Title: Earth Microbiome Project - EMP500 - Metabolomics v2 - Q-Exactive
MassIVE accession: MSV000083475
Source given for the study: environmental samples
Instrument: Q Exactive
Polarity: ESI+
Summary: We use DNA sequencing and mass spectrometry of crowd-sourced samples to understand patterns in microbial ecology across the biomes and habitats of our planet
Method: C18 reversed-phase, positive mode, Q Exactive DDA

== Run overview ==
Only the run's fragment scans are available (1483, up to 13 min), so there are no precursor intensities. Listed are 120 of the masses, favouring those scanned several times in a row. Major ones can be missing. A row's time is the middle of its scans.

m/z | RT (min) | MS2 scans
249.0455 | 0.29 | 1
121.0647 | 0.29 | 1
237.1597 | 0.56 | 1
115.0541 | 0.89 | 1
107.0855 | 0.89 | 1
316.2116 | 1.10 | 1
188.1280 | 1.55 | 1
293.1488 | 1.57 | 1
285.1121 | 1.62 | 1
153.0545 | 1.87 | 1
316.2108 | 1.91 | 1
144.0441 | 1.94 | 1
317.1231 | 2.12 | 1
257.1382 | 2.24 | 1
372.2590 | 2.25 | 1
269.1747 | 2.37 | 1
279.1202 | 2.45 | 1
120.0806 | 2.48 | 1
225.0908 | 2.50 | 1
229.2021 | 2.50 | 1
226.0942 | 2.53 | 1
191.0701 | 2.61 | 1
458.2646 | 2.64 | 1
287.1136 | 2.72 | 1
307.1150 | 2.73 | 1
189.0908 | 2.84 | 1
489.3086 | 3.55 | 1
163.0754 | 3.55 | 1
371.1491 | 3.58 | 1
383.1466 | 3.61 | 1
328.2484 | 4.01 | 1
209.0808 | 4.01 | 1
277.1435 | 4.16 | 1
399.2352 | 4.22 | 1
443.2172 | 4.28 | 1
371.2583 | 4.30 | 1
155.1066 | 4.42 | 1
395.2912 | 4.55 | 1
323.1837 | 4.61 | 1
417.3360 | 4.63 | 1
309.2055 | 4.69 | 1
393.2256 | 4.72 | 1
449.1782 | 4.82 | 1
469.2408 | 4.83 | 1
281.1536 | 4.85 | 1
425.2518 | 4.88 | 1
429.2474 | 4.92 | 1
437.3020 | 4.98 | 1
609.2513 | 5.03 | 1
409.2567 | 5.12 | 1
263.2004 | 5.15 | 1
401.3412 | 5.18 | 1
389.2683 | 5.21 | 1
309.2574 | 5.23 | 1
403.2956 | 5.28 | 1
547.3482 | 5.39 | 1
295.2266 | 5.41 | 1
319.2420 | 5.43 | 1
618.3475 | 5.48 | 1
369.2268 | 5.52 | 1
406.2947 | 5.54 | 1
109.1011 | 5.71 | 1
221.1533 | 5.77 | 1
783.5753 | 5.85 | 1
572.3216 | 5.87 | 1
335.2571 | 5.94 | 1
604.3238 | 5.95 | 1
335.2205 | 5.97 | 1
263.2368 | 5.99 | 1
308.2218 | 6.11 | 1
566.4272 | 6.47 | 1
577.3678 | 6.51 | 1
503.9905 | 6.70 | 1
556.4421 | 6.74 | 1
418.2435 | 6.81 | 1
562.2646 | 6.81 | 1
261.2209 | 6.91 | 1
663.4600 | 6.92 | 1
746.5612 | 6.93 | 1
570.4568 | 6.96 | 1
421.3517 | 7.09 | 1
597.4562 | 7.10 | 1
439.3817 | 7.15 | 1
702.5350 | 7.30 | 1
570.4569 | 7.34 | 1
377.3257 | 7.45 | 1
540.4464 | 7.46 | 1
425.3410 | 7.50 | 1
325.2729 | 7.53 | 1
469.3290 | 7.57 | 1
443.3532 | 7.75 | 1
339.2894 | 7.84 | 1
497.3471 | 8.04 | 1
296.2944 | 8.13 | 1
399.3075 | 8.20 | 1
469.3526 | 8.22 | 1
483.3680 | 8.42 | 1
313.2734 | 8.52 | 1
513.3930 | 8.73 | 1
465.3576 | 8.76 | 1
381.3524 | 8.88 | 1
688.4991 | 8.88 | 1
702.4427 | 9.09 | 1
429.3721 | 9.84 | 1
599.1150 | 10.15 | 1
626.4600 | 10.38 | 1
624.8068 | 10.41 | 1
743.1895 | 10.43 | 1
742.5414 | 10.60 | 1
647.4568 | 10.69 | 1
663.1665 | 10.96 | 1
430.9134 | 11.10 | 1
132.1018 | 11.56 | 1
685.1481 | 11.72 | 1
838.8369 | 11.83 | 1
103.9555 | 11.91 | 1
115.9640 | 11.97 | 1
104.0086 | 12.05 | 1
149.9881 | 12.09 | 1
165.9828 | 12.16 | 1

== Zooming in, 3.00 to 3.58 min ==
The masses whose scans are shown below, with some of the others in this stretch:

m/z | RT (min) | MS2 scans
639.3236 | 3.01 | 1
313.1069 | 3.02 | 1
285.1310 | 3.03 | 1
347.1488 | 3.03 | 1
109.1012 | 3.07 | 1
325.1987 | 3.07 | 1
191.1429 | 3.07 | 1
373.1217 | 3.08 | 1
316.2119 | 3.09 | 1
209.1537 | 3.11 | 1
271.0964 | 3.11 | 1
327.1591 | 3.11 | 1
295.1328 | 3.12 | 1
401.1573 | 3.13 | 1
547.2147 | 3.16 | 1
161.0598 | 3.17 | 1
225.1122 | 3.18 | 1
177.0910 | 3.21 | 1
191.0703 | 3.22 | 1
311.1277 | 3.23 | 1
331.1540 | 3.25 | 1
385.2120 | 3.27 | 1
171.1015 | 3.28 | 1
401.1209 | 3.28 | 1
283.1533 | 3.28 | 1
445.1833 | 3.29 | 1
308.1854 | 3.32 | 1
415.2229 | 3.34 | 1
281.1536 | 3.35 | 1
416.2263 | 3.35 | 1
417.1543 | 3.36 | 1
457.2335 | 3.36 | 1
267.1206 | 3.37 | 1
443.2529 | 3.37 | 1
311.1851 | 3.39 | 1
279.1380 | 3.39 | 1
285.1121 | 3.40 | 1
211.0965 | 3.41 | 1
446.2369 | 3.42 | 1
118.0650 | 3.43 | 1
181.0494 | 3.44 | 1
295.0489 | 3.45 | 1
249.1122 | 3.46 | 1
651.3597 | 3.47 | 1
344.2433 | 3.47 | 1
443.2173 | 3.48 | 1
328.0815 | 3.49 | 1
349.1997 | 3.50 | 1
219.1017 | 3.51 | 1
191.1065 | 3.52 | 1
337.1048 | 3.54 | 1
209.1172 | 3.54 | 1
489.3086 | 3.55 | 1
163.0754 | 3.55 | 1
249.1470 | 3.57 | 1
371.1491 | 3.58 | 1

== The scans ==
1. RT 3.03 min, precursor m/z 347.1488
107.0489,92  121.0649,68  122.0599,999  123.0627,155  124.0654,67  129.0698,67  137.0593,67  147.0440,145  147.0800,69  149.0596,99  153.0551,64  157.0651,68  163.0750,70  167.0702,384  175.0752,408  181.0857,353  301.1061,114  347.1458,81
Ion C19H23O6+, likely [M+H]+ of C19H22O6; structure open. Estimated probability 0.93.
Peaks: 107.0489: C7H7O+; 121.0649: C8H9O+; 129.0698: C10H9+; 137.0593: C8H9O2+; 147.0440: C9H7O2+; 147.0800: C10H11O+; 149.0596: C9H9O2+ (C10H14O4 lost); 153.0551: C8H9O3+ (C11H14O3 lost); 157.0651: C11H9O+ (C8H14O5 lost); 163.0750: C10H11O2+ (C9H12O4 lost); 167.0702: C9H11O3+ (C10H12O3 lost); 175.0752: C11H11O2+ (C8H12O4 lost); 181.0857: C10H13O3+ (C9H10O3 lost); 301.1061: C17H17O5+ (C2H6O lost); 347.1458: C19H23O6+ precursor

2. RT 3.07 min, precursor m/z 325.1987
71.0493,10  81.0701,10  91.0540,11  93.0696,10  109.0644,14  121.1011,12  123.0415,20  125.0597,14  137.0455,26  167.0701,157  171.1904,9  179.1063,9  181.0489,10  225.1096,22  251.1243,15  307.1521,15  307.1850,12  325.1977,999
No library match. Tentative formulas, best first: C14H25N6O3+ 0.38. Small ions: 137.0455 C5H5N4O+, 125.0597 C7H9O2+, 121.1011 C9H13+, 109.0644 C7H9O+, 93.0696 C7H9+, 91.0540 C7H7+, 81.0701 C6H9+, 71.0493 C4H7O+.

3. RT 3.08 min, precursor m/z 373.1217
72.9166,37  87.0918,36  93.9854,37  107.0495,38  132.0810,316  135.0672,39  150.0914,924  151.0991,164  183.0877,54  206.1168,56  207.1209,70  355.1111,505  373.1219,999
[M+H]+ of C19H20N2O4S, probably Hydroxypioglitazone, CC(O)c1ccc(CCOc2ccc(CC3SC(=O)NC3=O)cc2)nc1. Estimated probability 0.82.
Structure candidates for C19H20N2O4S [M+H]+, most likely first: 82% Hydroxypioglitazone, CC(O)c1ccc(CCOc2ccc(CC3SC(=O)NC3=O)cc2)nc1; 6% CCc1ccc(C(O)COc2ccc(CC3SC(=O)NC3=O)cc2)nc1; 12% other
Peaks: 107.0495: C7H7O+ hydroxybenzyl; 132.0810: C9H10N+; 150.0914: C9H12NO+; 151.0991: C9H13NO+•; 206.1168: C12H16NO2+ (C7H5NO2S lost); 355.1111: C19H19N2O3S+ (H2O lost); 373.1219: C19H21N2O4S+ precursor

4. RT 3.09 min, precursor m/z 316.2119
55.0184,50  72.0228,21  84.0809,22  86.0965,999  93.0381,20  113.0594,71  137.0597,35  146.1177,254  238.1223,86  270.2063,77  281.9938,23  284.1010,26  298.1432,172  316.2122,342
Ion C16H30NO5+, likely [M+H]+ of C16H29NO5; structure open. This scan alone may not settle the call. Estimated probability 0.83.
Structure candidates for C16H29NO5 [M+H]+, most likely first: 8% CC(C)CC(NC(=O)CCCCCCCCC(=O)O)C(=O)O (in silico); 4% CCC(C)C(NC(=O)CCCCCCCCC(=O)O)C(=O)O (in silico); 88% other
Peaks: 55.0184: C3H3O+; 86.0965: C5H12N+; 113.0594: C6H9O2+; 146.1177: C7H16NO2+ (C9H14O3 lost); 270.2063: C15H28NO3+ (CH2O2 lost); 316.2122: C16H30NO5+ precursor

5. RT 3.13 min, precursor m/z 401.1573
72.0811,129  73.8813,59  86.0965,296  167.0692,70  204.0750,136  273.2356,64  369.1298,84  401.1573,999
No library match. No confident formula. Small ions: 86.0965 C5H12N+, 72.0811 C4H10N+.

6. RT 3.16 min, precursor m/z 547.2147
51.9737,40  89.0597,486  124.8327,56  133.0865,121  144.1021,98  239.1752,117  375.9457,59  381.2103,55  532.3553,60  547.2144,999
Ion formula probably C26H36NaO11+. This scan alone may not settle the call. Estimated probability 0.88.
Peaks: 89.0597: C4H9O2+; 133.0865: C6H13O3+; 547.2144: C26H36NaO11+ precursor

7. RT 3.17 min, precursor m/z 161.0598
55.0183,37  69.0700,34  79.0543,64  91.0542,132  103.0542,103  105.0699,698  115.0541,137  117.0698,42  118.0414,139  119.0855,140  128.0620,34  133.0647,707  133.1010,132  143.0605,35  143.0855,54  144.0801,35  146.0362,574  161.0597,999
[M+H-H2O]+ of C10H10O3; a weak lead is 2-Methoxycinnamic acid, COc1ccccc1C=CC(=O)O or something close to it. Estimated probability 0.69.
Structure candidates for C10H10O3 [M+H-H2O]+, most likely first: 37% 2-Methoxycinnamic acid, COc1ccccc1C=CC(=O)O; 8% Coniferyl aldehyde, COc1cc(C=CC=O)ccc1O; 3% 2-ethenyl-6-methoxybenzoic acid, C=Cc1cccc(OC)c1C(=O)O; 3% 3-(methoxymethylidene)-1-benzofuran-2-ol, COC=C1c2ccccc2OC1O; 49% other
Peaks: 55.0183: C3H3O+ (C7H6O lost); 79.0543: C6H7+ (C4H2O2 lost); 91.0542: C7H7+ (C3H2O2 lost); 103.0542: C8H7+ (C2H2O2 lost); 105.0699: C8H9+ (C2O2 lost); 115.0541: C9H7+ (CH2O2 lost); 117.0698: C9H9+ (CO2 lost); 118.0414: C8H6O+•; 133.0647: C9H9O+ (CO lost); 146.0362: C9H6O2+•; 161.0597: C10H9O2+ precursor

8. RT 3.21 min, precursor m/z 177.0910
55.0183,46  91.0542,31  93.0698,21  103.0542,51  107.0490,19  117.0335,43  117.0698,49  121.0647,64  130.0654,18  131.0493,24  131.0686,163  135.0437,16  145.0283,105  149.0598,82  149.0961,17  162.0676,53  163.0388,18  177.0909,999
Ion formula C11H13O2+; adduct and structure open. Estimated probability 1.00.
Structure candidates for C11H14O3 [M+H-H2O]+, most likely first: 38% Methoxyeugenol, C=CCc1cc(OC)c(O)c(OC)c1; 4% Zingerone, COc1cc(CCC(C)=O)ccc1O; 3% 3,4-dimethoxycinnamyl alcohol, COc1ccc(C=CCO)cc1OC; 55% other
Peaks: 55.0183: C3H3O+ (C8H10O lost); 91.0542: C7H7+ (C4H6O2 lost); 93.0698: C7H9+ (C4H4O2 lost); 103.0542: C8H7+ (C3H6O2 lost); 107.0490: C7H7O+ (C4H6O lost); 117.0335: C8H5O+ (C3H8O lost); 117.0698: C9H9+ (C2H4O2 lost); 121.0647: C8H9O+ (C3H4O lost); 131.0493: C9H7O+ (C2H6O lost); 135.0437: C8H7O2+ (C3H6 lost); 149.0598: C9H9O2+ (C2H4 lost); 149.0961: C10H13O+ (CO lost); 162.0676: C10H10O2+•; 177.0909: C11H13O2+ precursor

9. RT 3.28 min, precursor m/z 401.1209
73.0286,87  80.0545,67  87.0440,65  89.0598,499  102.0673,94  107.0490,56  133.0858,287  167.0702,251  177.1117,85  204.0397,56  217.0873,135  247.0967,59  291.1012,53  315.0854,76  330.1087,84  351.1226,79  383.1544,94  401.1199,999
Ion formula probably C19H22NaO8+. Estimated probability 0.61.
Peaks: 73.0286: C3H5O2+; 87.0440: C4H7O2+; 89.0598: C4H9O2+; 107.0490: C7H7O+; 133.0858: C6H13O3+; 167.0702: C9H11O3+; 177.1117: C8H17O4+; 204.0397: C9H9NaO4+•; 247.0967: C14H15O4+ (C5H7NaO4 lost); 315.0854: C17H15O6+; 330.1087: C18H18O6+•; 401.1199: C19H22NaO8+ precursor

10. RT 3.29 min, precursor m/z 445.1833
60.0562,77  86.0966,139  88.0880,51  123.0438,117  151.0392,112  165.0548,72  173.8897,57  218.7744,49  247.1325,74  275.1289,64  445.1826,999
Ion formula probably C23H26N4NaO4+. Another ion of the same compound would help confirm this. Estimated probability 0.54.
Peaks: 86.0966: C5H12N+; 123.0438: C7H7O2+; 151.0392: C8H7O3+; 165.0548: C9H9O3+; 247.1325: C15H19O3+ (C8H7N4NaO lost); 275.1289: C17H15N4+ (C6H11NaO4 lost); 445.1826: C23H26N4NaO4+ precursor

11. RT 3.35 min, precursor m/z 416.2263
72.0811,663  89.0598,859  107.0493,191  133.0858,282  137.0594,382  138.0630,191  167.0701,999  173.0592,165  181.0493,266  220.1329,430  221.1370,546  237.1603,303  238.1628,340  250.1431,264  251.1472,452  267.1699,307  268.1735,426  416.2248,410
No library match. No confident formula. Small ions: 133.0858 C6H13O3+, 107.0493 C7H7O+, 89.0598 C4H9O2+, 72.0811 C4H10N+.

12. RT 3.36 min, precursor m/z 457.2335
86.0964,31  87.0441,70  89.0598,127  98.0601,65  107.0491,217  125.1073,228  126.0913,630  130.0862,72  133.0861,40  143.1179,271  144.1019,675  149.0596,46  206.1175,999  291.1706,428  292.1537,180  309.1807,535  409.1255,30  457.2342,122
Ion formula probably C25H33N2O6+. Estimated probability 0.50.
Structure candidates for C25H32N2O6 [M+H]+, most likely first: 12% O=C(O)CCCN(CCCNC(=O)CCc1ccc(O)cc1)C(=O)CCc1ccc(O)cc1 (in silico); 88% other
Peaks: 87.0441: C4H7O2+; 98.0601: C5H8NO+; 107.0491: C7H7O+; 125.1073: C7H13N2+; 126.0913: C7H12NO+; 130.0862: C6H12NO2+; 143.1179: C7H15N2O+; 144.1019: C7H14NO2+; 149.0596: C9H9O2+; 206.1175: C12H16NO2+; 291.1706: C16H23N2O3+ (C9H10O3 lost); 292.1537: C16H22NO4+ (C9H11NO2 lost); 309.1807: C16H25N2O4+ (C9H8O2 lost); 457.2342: C25H33N2O6+ precursor

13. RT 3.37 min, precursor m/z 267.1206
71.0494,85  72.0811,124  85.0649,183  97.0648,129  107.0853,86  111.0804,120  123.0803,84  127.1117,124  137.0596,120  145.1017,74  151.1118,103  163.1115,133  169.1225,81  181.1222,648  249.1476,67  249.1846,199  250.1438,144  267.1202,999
Ion formula probably C12H20NaO5+. This scan alone may not settle the call. Estimated probability 0.76.
Peaks: 71.0494: C4H7O+ (C8H13NaO4 lost); 85.0649: C5H9O+ (C7H11NaO4 lost); 97.0648: C6H9O+ (C6H11NaO4 lost); 107.0853: C8H11+ (C4H9NaO5 lost); 111.0804: C7H11O+ (C5H9NaO4 lost); 123.0803: C8H11O+ (C4H9NaO4 lost); 127.1117: C8H15O+ (C4H5NaO4 lost); 137.0596: C8H9O2+; 145.1017: C11H13+; 151.1118: C10H15O+ (C2H5NaO4 lost); 163.1115: C11H15O+; 169.1225: C10H17O2+ (C2H3NaO3 lost); 181.1222: C11H17O2+ (CH3NaO3 lost); 267.1202: C12H20NaO5+ precursor

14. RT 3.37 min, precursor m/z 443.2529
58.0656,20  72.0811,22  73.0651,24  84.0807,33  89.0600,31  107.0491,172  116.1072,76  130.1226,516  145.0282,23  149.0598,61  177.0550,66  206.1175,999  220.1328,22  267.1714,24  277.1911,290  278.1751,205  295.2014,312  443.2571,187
Ion C25H35N2O5+, likely [M+H]+ of C25H34N2O5; structure open. Estimated probability 0.81.
Structure candidates for C25H34N2O5 [M+H]+, most likely first: 18% O=C(CCc1ccc(O)cc1)NCCCN(CCCCO)C(=O)CCc1ccc(O)cc1 (in silico); 82% other
Peaks: 107.0491: C7H7O+; 116.1072: C6H14NO+; 130.1226: C7H16NO+; 149.0598: C9H9O2+; 177.0550: C10H9O3+; 206.1175: C12H16NO2+; 277.1911: C16H25N2O2+ (C9H10O3 lost); 278.1751: C16H24NO3+ (C9H11NO2 lost); 295.2014: C16H27N2O3+ (C9H8O2 lost); 443.2571: C25H35N2O5+ precursor

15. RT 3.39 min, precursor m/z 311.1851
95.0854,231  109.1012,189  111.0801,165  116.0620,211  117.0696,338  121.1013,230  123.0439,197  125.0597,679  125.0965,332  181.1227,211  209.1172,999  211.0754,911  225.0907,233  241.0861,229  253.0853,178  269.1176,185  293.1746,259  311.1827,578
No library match. No confident formula. Neutral losses: H2O to 293.1746. Small ions: 125.0965 C8H13O+, 125.0597 C7H9O2+, 123.0439 C7H7O2+, 121.1013 C9H13+, 117.0696 C9H9+, 111.0801 C7H11O+, 109.1012 C8H13+, 95.0854 C7H11+.

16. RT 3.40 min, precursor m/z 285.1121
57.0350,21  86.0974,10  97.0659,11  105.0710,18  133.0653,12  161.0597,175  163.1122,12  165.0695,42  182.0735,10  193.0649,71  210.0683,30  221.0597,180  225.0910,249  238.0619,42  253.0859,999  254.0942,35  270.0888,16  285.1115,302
[M+H-H2O]+ of C17H18O5; a weak lead is guaiacyl chalcone, COc1cc(C=CC(O)c2ccc(O)c(OC)c2)ccc1O or something close to it. Estimated probability 0.51.
Structure candidates, most likely first: 33% guaiacyl chalcone, COc1cc(C=CC(O)c2ccc(O)c(OC)c2)ccc1O as [M+H-H2O]+; 4% COc1cc(C=C=Cc2ccc(O)c(OC)c2)ccc1O as [M+H]+; 63% other
Peaks: 161.0597: C10H9O2+ (C7H8O2 lost); 165.0695: C13H9+ (C4H8O4 lost); 193.0649: C14H9O+ (C3H8O3 lost); 221.0597: C15H9O2+; 225.0910: C15H13O2+ (C2H4O2 lost); 253.0859: C16H13O3+ (CH4O lost); 285.1115: C17H17O4+ precursor

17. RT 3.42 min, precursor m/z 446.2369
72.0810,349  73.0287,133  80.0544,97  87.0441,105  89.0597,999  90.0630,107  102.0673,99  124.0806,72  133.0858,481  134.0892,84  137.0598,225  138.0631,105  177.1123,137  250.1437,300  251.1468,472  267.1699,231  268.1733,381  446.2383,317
Ion C24H33N2O6+, likely [M+H]+ of C24H32N2O6; structure open. The selected precursor is its M+1 isotope peak. Estimated probability 0.71.

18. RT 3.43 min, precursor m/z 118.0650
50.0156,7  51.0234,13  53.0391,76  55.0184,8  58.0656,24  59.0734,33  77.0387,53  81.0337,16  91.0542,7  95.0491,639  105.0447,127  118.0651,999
Ion formula probably C8H8N+.

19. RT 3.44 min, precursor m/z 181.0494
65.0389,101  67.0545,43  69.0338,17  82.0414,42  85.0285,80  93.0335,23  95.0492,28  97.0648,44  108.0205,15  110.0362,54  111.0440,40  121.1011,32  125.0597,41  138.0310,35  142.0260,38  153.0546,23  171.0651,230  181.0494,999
Tentatively Syringic acid, COc1cc(C(=O)O)cc(OC)c1O (C9H10O5, [M+H-H2O]+). Estimated probability 0.56.
Structure candidates for C9H10O5 [M+H-H2O]+, most likely first: 56% Syringic acid, COc1cc(C(=O)O)cc(OC)c1O; 5% 3-Hydroxy-4,5-dimethoxybenzoic acid, COc1cc(C(=O)O)cc(O)c1OC; 39% other
Peaks: 65.0389: C5H5+ (C4H4O4 lost); 67.0545: C5H7+ (C4H2O4 lost); 69.0338: C4H5O+ (C5H4O3 lost); 85.0285: C4H5O2+ (C5H4O2 lost); 93.0335: C6H5O+ (C3H4O3 lost); 95.0492: C6H7O+ (C3H2O3 lost); 97.0648: C6H9O+ (C3O3 lost); 110.0362: C6H6O2+•; 111.0440: C6H7O2+ (C3H2O2 lost); 125.0597: C7H9O2+ (C2O2 lost); 138.0310: C7H6O3+•; 142.0260: C6H6O4+•; 153.0546: C8H9O3+ (CO lost); 181.0494: C9H9O4+ precursor

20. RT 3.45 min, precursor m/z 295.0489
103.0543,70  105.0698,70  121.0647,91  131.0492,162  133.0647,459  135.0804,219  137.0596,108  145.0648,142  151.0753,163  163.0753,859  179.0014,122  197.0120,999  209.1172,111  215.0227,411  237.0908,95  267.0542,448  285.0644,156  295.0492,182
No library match. Tentative formulas, best first: C11H11N4O4S+ 0.14. Neutral losses: CO to 267.0542. Small ions: 151.0753 C9H11O2+, 137.0596 C8H9O2+, 135.0804 C9H11O+, 121.0647 C8H9O+, 105.0698 C8H9+, 103.0543 C8H7+.

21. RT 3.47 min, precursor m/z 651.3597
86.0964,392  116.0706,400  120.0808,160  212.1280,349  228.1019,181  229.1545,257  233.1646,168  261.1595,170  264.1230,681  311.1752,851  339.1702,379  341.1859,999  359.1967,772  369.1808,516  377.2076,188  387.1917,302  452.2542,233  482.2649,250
Ion formula probably C32H51N4O10+. Estimated probability 0.64.
Peaks: 86.0964: C5H12N+; 116.0706: C5H10NO2+; 120.0808: C8H10N+; 212.1280: C11H18NO3+; 228.1019: C14H14NO2+; 229.1545: C11H21N2O3+; 233.1646: C14H21N2O+; 261.1595: C15H21N2O2+; 264.1230: C14H18NO4+; 311.1752: C19H23N2O2+; 339.1702: C20H23N2O3+; 341.1859: C20H25N2O3+; 359.1967: C20H27N2O4+; 369.1808: C21H25N2O4+; 377.2076: C20H29N2O5+; 387.1917: C21H27N2O5+; 452.2542: C28H36O5+•; 482.2649: C29H38O6+•

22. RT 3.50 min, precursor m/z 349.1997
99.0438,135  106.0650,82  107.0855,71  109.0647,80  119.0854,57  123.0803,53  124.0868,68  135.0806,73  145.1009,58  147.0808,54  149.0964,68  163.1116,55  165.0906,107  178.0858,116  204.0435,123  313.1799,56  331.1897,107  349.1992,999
Ion formula probably C20H29O5+. Estimated probability 0.72.
Peaks: 99.0438: C5H7O2+; 107.0855: C8H11+; 109.0647: C7H9O+; 119.0854: C9H11+; 123.0803: C8H11O+; 135.0806: C9H11O+; 145.1009: C11H13+; 147.0808: C10H11O+; 149.0964: C10H13O+; 163.1116: C11H15O+ (C9H14O4 lost); 165.0906: C10H13O2+ (C10H16O3 lost); 313.1799: C20H25O3+ (2 H2O lost); 331.1897: C20H27O4+ (H2O lost); 349.1992: C20H29O5+ precursor

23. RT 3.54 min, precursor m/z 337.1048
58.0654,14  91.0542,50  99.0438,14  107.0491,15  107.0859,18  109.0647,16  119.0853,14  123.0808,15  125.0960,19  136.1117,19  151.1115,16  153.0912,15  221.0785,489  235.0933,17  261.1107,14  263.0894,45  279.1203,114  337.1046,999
Ion formula probably C18H18NaO5+. This scan alone may not settle the call. Estimated probability 0.70.
Peaks: 91.0542: C7H7+; 221.0785: C10H14NaO4+ (C8H4O lost); 337.1046: C18H18NaO5+ precursor

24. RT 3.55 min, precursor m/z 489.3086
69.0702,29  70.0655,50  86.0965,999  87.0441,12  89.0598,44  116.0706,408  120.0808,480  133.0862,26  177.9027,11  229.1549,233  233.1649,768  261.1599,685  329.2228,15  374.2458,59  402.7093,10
Ion C26H41N4O5+, likely [M+H]+ of C26H40N4O5; structure open. Estimated probability 1.00. Class: Polypeptides.
Structure candidates for C26H40N4O5 [M+H]+, most likely first: 9% CCC(C)C(N)C(=O)NC(Cc1ccccc1)C(=O)NC(C(=O)N1CCCC1C(=O)O)C(C)CC (in silico); 3% CCC(C)C(N)C(=O)NC(Cc1ccccc1)C(=O)NC(CC(C)C)C(=O)N1CCCC1C(=O)O (in silico); 3% CCC(C)C(NC(=O)C(Cc1ccccc1)NC(=O)C(N)CC(C)C)C(=O)N1CCCC1C(=O)O (in silico); 85% other
Peaks: 70.0655: C4H8N+; 86.0965: C5H12N+; 116.0706: C5H10NO2+; 120.0808: C8H10N+; 229.1549: C11H21N2O3+; 233.1649: C14H21N2O+; 261.1599: C15H21N2O2+

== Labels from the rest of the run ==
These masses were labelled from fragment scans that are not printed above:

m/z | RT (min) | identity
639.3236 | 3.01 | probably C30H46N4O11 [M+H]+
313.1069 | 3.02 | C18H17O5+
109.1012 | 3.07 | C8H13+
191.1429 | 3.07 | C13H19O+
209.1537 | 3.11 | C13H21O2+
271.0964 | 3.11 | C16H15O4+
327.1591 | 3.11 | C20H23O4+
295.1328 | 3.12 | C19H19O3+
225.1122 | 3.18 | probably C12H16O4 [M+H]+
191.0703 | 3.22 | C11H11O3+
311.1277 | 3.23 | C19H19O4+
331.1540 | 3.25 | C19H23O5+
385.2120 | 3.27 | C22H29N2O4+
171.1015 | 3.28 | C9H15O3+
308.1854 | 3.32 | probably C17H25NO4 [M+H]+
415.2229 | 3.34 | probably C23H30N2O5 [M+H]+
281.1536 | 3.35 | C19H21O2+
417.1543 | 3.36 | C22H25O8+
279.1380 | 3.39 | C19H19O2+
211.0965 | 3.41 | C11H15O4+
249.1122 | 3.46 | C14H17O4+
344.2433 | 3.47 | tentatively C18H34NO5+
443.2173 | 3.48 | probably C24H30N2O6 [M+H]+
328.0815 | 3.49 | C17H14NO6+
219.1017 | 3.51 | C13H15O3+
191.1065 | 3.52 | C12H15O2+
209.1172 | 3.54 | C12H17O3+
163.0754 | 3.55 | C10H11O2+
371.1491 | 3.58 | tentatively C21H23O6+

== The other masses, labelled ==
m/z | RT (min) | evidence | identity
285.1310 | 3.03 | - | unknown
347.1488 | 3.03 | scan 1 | probably C19H22O6 [M+H]+
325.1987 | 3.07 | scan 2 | unknown
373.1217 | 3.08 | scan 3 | likely Hydroxypioglitazone, C19H20N2O4S [M+H]+
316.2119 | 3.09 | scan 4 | probably C16H29NO5 [M+H]+
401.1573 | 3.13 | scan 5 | unknown
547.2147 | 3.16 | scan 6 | tentatively C26H36NaO11+
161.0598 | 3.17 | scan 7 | tentatively 2-Methoxycinnamic acid or an isomer, C10H10O3 [M+H-H2O]+
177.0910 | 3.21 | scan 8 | C11H13O2+
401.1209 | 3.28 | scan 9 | tentatively C19H22NaO8+
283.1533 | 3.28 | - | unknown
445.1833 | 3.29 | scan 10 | tentatively C23H26N4NaO4+
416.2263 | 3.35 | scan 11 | unknown
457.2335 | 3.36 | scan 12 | tentatively C25H33N2O6+
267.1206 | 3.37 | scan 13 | tentatively C12H20NaO5+
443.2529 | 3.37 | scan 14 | probably C25H34N2O5 [M+H]+
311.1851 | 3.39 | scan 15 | unknown
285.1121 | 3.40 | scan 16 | tentatively guaiacyl chalcone or an isomer, C17H18O5 [M+H-H2O]+
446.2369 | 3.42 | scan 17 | perhaps an isotope peak of C24H33N2O6+
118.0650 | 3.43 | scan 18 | tentatively C8H8N+
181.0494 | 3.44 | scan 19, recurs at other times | tentatively Syringic acid, C9H10O5 [M+H-H2O]+ (perhaps background, or a peak's tail)
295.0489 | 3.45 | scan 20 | unknown
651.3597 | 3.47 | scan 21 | tentatively C32H51N4O10+
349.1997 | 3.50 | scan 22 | tentatively C20H29O5+
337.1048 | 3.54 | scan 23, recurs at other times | tentatively C18H18NaO5+ (perhaps background, or a peak's tail)
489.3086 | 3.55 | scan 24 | probably C26H40N4O5 [M+H]+
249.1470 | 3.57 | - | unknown